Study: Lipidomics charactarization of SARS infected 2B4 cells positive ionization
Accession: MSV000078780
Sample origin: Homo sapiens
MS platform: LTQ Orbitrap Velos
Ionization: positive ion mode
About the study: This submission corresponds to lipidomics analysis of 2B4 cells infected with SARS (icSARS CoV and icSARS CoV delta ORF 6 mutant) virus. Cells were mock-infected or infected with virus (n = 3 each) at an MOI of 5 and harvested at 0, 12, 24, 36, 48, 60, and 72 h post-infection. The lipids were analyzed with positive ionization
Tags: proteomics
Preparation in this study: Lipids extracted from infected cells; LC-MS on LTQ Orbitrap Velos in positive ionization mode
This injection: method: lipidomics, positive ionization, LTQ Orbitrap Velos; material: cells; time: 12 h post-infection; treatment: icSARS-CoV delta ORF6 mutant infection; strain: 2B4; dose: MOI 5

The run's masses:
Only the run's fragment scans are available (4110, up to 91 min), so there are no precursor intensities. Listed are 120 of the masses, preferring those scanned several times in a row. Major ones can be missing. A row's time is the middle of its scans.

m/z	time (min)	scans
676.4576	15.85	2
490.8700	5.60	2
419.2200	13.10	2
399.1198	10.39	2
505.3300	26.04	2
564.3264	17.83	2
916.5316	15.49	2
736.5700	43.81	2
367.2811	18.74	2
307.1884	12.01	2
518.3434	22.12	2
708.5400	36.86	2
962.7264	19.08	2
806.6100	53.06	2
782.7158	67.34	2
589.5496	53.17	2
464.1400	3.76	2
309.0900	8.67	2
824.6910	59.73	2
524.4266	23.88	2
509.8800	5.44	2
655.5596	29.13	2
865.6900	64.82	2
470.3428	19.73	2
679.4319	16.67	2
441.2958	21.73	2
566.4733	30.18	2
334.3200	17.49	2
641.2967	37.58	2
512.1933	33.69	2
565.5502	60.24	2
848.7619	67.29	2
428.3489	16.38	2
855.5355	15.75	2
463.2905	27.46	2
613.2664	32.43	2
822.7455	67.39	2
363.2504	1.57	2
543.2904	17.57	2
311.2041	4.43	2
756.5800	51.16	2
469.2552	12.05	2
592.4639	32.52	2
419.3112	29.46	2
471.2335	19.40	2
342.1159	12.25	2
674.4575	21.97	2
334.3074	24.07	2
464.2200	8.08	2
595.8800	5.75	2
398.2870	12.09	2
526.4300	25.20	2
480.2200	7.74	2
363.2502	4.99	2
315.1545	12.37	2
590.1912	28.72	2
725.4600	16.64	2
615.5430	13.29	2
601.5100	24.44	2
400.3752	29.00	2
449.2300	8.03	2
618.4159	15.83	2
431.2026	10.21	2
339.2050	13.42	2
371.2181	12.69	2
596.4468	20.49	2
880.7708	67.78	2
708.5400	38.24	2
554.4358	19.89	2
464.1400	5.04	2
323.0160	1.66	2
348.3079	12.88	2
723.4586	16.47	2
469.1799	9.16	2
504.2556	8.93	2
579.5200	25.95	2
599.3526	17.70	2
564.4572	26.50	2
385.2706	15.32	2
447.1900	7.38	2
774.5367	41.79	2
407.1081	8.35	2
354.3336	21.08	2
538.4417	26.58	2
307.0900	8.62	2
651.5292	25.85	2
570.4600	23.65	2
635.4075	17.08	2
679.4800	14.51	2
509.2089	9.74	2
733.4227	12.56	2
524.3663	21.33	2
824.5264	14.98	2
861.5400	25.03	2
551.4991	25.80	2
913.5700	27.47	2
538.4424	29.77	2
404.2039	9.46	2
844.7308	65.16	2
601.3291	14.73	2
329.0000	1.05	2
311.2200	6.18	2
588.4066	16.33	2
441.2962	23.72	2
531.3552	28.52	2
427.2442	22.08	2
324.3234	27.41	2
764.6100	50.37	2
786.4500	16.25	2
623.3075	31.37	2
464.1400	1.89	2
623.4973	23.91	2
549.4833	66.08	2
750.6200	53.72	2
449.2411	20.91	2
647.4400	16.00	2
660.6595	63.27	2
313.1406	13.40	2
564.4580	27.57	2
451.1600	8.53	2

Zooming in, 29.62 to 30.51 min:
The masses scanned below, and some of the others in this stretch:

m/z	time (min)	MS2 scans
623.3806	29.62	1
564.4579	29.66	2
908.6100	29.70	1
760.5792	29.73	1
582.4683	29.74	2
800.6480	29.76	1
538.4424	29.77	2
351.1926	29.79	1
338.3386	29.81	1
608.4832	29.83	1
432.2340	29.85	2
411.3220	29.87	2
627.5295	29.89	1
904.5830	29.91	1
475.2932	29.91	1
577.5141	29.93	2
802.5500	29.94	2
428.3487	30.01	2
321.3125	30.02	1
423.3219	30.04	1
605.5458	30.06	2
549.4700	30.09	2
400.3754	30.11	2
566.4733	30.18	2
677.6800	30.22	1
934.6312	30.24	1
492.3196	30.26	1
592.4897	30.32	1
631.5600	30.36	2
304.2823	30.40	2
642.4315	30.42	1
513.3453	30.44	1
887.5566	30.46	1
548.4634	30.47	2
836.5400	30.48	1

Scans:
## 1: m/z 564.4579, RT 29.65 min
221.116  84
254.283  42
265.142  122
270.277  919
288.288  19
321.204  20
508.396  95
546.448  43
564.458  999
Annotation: Assigned ions: 508.396 C30H54NO5+, 270.277 C17H36NO+, 265.142 C15H21O4+, 221.116 C13H17O3+. C34H62NO5+ fits the precursor's mass; [M+H]+ of C34H61NO5. Structure not assigned.

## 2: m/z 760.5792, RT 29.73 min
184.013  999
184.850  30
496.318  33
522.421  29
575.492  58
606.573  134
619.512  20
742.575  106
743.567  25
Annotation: Best ion formula, uncertain: C42H83NO8P+. A better scan would help confirm this.

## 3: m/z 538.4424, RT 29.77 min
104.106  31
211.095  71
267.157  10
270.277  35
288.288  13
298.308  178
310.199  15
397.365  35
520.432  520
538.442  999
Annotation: Assigned ions: 520.432 C32H58NO4+, 298.308 C19H40NO+, 211.095 C11H15O4+. Best ion formula, uncertain: C32H60NO5+.

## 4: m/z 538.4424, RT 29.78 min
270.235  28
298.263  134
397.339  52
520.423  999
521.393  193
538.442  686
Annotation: Best ion formula, uncertain: C32H60NO5+. A better scan would help confirm this. Much of the strong signal is not assigned to this ion.

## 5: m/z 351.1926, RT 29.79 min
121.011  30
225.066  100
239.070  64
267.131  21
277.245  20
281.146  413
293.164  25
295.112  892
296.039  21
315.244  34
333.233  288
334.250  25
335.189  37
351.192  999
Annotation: The ion is C23H27O3+. A better scan would help confirm this. Much of the strong signal is not assigned to this ion.

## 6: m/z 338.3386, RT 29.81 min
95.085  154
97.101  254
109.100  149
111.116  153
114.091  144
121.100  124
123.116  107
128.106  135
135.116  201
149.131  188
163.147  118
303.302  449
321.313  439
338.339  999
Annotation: Fragments: 321.313 C22H41O+, 303.302 C22H39+, 97.101 C7H13+. Ion C22H44NO+, likely [M+H]+ of C22H43NO; structure open. Likely class: Fatty Acyls.

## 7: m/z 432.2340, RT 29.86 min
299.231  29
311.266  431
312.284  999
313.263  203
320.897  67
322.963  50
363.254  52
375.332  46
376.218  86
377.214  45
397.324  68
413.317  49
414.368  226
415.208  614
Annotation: Losses from the precursor: NH3 to 415.208.

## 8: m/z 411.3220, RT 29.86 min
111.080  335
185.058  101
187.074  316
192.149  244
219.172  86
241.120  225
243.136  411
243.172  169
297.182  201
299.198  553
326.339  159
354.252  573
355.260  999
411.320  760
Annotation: Assigned product ions: 355.260 C24H35O2+, 299.198 C20H27O2+, 243.136 C16H19O2+, 241.120 C16H17O2+, 187.074 C12H11O2+, 111.080 C7H11O+. Ion C28H43O2+, likely [M+H]+ of C28H42O2; structure open.
Ranked candidates for C28H42O2 [M+H]+: 2,6-ditert-butyl-4-(3,5-ditert-butyl-4-hydroxyphenyl)phenol, CC(C)(C)c1cc(-c2cc(C(C)(C)C)c(O)c(C(C)(C)C)c2)cc(C(C)(C)C)c1O 0.23; CC(C)(C)C1=CC(C(C)(C)C)C=C(C2=CC(C(C)(C)C)C=C(C(C)(C)C)C2=O)C1=O 0.07; other 0.70

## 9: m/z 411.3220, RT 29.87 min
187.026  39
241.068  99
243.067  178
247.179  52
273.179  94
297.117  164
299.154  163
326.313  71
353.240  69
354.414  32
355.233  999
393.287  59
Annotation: The ion is C28H43O2+. A better scan would help confirm this. Much of the strong signal is not assigned to this ion.

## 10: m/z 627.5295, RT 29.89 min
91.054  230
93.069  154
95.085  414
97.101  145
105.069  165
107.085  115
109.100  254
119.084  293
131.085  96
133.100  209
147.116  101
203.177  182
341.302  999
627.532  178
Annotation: Assigned product ions: 341.302 C21H41O3+, 119.084 C9H11+, 95.085 C7H11+. Ion C41H71O4+, likely [M+H-H2O]+ of C41H72O5; structure open. Likely class: Glycerolipids.

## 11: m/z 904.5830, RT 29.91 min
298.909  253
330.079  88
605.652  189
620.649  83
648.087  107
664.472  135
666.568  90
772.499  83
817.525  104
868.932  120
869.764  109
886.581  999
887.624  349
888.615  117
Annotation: Best ion formula, uncertain: C47H87NO13P+. A better scan would help confirm this.

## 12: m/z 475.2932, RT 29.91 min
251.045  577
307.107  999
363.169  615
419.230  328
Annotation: Peaks explained: 363.169 C20H28O4P+, 307.107 C16H20O4P+. Ion C28H44O4P+, likely [M+H]+ of C28H43O4P; structure open. Likely class: Organic phosphoric acids and derivatives.
Ranked candidates for C28H43O4P [M+H]+: bis(2,4-ditert-butylphenyl) hydrogen phosphate, CC(C)(C)c1ccc(OP(=O)(O)Oc2ccc(C(C)(C)C)cc2C(C)(C)C)c(C(C)(C)C)c1 0.36; other 0.64

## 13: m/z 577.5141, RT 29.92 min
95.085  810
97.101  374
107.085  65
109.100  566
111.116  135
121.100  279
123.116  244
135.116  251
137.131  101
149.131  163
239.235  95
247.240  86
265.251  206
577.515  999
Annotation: Fragment formulas: 109.100 C8H13+, 97.101 C7H13+, 95.085 C7H11+. The ion is C37H69O4+. Likely class: Glycerolipids.

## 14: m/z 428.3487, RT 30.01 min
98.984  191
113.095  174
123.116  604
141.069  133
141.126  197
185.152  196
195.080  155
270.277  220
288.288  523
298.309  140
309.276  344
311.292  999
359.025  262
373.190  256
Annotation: Best ion formula, uncertain: C28H46NO2+. A better scan would help confirm this.

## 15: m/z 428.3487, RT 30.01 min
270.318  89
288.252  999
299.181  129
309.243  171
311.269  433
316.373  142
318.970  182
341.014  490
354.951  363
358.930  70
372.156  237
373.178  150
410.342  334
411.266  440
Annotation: Best ion formula, uncertain: C28H46NO2+. A better scan would help confirm this. Much of the strong signal is not assigned to this ion.

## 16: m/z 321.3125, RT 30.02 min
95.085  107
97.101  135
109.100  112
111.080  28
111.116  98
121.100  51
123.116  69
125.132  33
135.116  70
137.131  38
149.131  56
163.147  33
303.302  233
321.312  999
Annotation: Assigned ions: 303.302 C22H39+, 109.100 C8H13+, 97.101 C7H13+, 95.085 C7H11+. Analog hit: Lactobacillic acid | CCCCCCC1CC1CCCCCCCCCC(=O)O | [M+H-H2O]+ | delta +42.0470 | +C3H6. Ion formula C22H41O+.

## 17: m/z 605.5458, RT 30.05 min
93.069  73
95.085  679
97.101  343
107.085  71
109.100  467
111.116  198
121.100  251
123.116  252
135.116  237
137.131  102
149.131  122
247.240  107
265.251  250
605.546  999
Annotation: Fragments: 109.100 C8H13+, 95.085 C7H11+. The ion is C39H73O4+.

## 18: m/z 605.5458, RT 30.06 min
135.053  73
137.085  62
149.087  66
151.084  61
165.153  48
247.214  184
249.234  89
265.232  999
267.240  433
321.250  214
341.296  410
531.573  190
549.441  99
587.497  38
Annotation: The ion is C39H73O4+. A better scan would help confirm this.

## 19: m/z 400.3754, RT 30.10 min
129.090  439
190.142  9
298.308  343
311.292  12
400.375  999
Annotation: Assigned product ions: 298.308 C19H40NO+, 129.090 C7H13O2+. Best ion formula, uncertain: C24H50NO3+.

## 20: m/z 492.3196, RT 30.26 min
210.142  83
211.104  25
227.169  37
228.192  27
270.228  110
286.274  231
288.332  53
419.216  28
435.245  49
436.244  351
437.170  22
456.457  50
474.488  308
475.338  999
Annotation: Best ion formula, uncertain: C28H47NO4P+. This ion alone may not settle the call.

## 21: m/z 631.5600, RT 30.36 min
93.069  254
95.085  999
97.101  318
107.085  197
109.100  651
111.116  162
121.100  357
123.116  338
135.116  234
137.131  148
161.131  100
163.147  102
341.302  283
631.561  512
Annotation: Peaks explained: 123.116 C9H15+, 121.100 C9H13+, 109.100 C8H13+, 95.085 C7H11+. Ion C41H75O4+, likely [M+H-H2O]+ of C41H76O5; structure open. Likely class: Glycerolipids.

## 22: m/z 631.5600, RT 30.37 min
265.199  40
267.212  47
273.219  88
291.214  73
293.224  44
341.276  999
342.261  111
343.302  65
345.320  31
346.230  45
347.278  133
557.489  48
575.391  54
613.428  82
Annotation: The ion is C41H75O4+. A better scan would help confirm this. Much of the strong signal is not assigned to this ion.

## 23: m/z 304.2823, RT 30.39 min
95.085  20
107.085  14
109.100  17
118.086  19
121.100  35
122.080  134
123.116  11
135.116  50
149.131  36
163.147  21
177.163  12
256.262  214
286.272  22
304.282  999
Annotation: Assigned product ions: 256.262 C16H34NO+, 135.116 C10H15+, 122.080 C4H12NO3+. Best ion formula, uncertain: C17H38NO3+.

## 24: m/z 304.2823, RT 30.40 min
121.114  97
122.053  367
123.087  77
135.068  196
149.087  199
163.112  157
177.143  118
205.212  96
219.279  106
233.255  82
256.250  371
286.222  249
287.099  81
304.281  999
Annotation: Best ion formula, uncertain: C17H38NO3+. A better scan would help confirm this.

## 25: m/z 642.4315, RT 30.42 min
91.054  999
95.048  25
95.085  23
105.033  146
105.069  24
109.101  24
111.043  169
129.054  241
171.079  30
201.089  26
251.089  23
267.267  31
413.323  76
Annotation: Assigned product ions: 129.054 C6H9O3+, 111.043 C6H7O2+, 91.054 C7H7+. Ion C38H60NO7+, likely [M+NH4]+ of C38H56O7; structure open.
Ranked candidates for C38H56O7 [M+NH4]+: CCCCCCCCCCCCCCCCCC(=O)OCC(O)C1OC(c2ccccc2)OC2COC(c3ccccc3)OC21 0.12; CC(C)CCCCCCCCCCCCCCC(=O)OCC(O)C1OC(c2ccccc2)OC2COC(c3ccccc3)OC21 0.04; other 0.84

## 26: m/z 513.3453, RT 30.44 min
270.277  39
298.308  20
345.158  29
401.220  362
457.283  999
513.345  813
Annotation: Losses from the precursor: C4H8 to 457.283. Assigned product ions: 457.283 C28H42O3P+, 401.220 C24H34O3P+. Best ion formula, uncertain: C32H50O3P+.
Ranked candidates for C32H49O3P [M+H]+: CC(C)COp1oc2c(C(C)(C)C)cc(C(C)(C)C)cc2c2cc(C(C)(C)C)cc(C(C)(C)C)c2o1 0.12; CCCCOp1oc2c(C(C)(C)C)cc(C(C)(C)C)cc2c2cc(C(C)(C)C)cc(C(C)(C)C)c2o1 (in silico) 0.08; CC(C)COp1oc2c(CC(C)C)cc(CC(C)C)cc2c2cc(CC(C)C)cc(CC(C)C)c2o1 0.04; other 0.76

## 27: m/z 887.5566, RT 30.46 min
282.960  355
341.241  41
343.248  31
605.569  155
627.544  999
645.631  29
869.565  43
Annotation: Probably PI 38:4, C47H83O13P, as [M+H]+. A better scan would help confirm this.

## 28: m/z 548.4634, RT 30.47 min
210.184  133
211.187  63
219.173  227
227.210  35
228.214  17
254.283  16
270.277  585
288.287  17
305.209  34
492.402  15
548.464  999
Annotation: Best ion formula, uncertain: C34H62NO4+. A better scan would help confirm this.

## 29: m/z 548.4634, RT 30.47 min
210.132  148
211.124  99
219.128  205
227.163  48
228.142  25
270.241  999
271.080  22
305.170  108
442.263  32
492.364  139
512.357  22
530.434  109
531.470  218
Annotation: Best ion formula, uncertain: C34H62NO4+. A better scan would help confirm this.

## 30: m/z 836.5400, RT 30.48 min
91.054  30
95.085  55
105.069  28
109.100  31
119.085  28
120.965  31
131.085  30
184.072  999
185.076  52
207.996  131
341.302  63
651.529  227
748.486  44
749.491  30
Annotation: Assigned product ions: 341.302 C21H41O3+, 184.072 C5H15NO4P+, 95.085 C7H11+. [M+H]+ of PS 40:6, C46H78NO10P.

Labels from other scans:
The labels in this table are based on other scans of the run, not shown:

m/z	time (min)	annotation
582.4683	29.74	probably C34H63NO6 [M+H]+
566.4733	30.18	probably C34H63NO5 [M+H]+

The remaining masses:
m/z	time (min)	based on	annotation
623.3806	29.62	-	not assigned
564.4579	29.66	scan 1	probably C34H61NO5 [M+H]+
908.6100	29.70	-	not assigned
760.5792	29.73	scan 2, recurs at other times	tentatively C42H83NO8P+ (perhaps background, or a peak's tail)
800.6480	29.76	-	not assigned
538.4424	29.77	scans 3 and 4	tentatively C32H60NO5+
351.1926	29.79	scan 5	probably C23H27O3+ (the spectrum may be mixed)
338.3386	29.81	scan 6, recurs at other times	probably C22H43NO [M+H]+ (perhaps background, or a peak's tail)
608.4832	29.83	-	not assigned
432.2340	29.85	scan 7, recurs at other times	not assigned (perhaps background, or a peak's tail)
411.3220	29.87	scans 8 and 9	probably C28H42O2 [M+H]+
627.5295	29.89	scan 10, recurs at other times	probably C41H72O5 [M+H-H2O]+ (perhaps background, or a peak's tail)
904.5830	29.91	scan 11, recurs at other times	tentatively C47H87NO13P+ (perhaps background, or a peak's tail)
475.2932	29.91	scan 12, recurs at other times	probably C28H43O4P [M+H]+ (perhaps background, or a peak's tail)
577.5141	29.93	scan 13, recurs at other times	C37H69O4+ (perhaps background, or a peak's tail)
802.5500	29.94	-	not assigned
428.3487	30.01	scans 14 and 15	tentatively C28H46NO2+
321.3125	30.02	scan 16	C22H41O+
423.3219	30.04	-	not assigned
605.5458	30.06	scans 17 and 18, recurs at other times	C39H73O4+ (perhaps background, or a peak's tail)
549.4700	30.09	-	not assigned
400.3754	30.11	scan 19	tentatively C24H50NO3+
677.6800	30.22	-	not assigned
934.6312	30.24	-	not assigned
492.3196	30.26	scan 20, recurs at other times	tentatively C28H47NO4P+ (perhaps background, or a peak's tail)
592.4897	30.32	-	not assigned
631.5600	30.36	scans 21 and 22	probably C41H76O5 [M+H-H2O]+
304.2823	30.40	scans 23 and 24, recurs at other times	tentatively C17H38NO3+ (perhaps background, or a peak's tail)
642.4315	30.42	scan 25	probably C38H56O7 [M+NH4]+
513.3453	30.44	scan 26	tentatively C32H50O3P+
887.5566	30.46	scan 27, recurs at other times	likely PI 38:4, C47H83O13P [M+H]+ (perhaps background, or a peak's tail)
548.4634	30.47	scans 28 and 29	tentatively C34H62NO4+
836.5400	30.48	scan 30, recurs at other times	PS 40:6, C46H78NO10P [M+H]+ (perhaps background, or a peak's tail)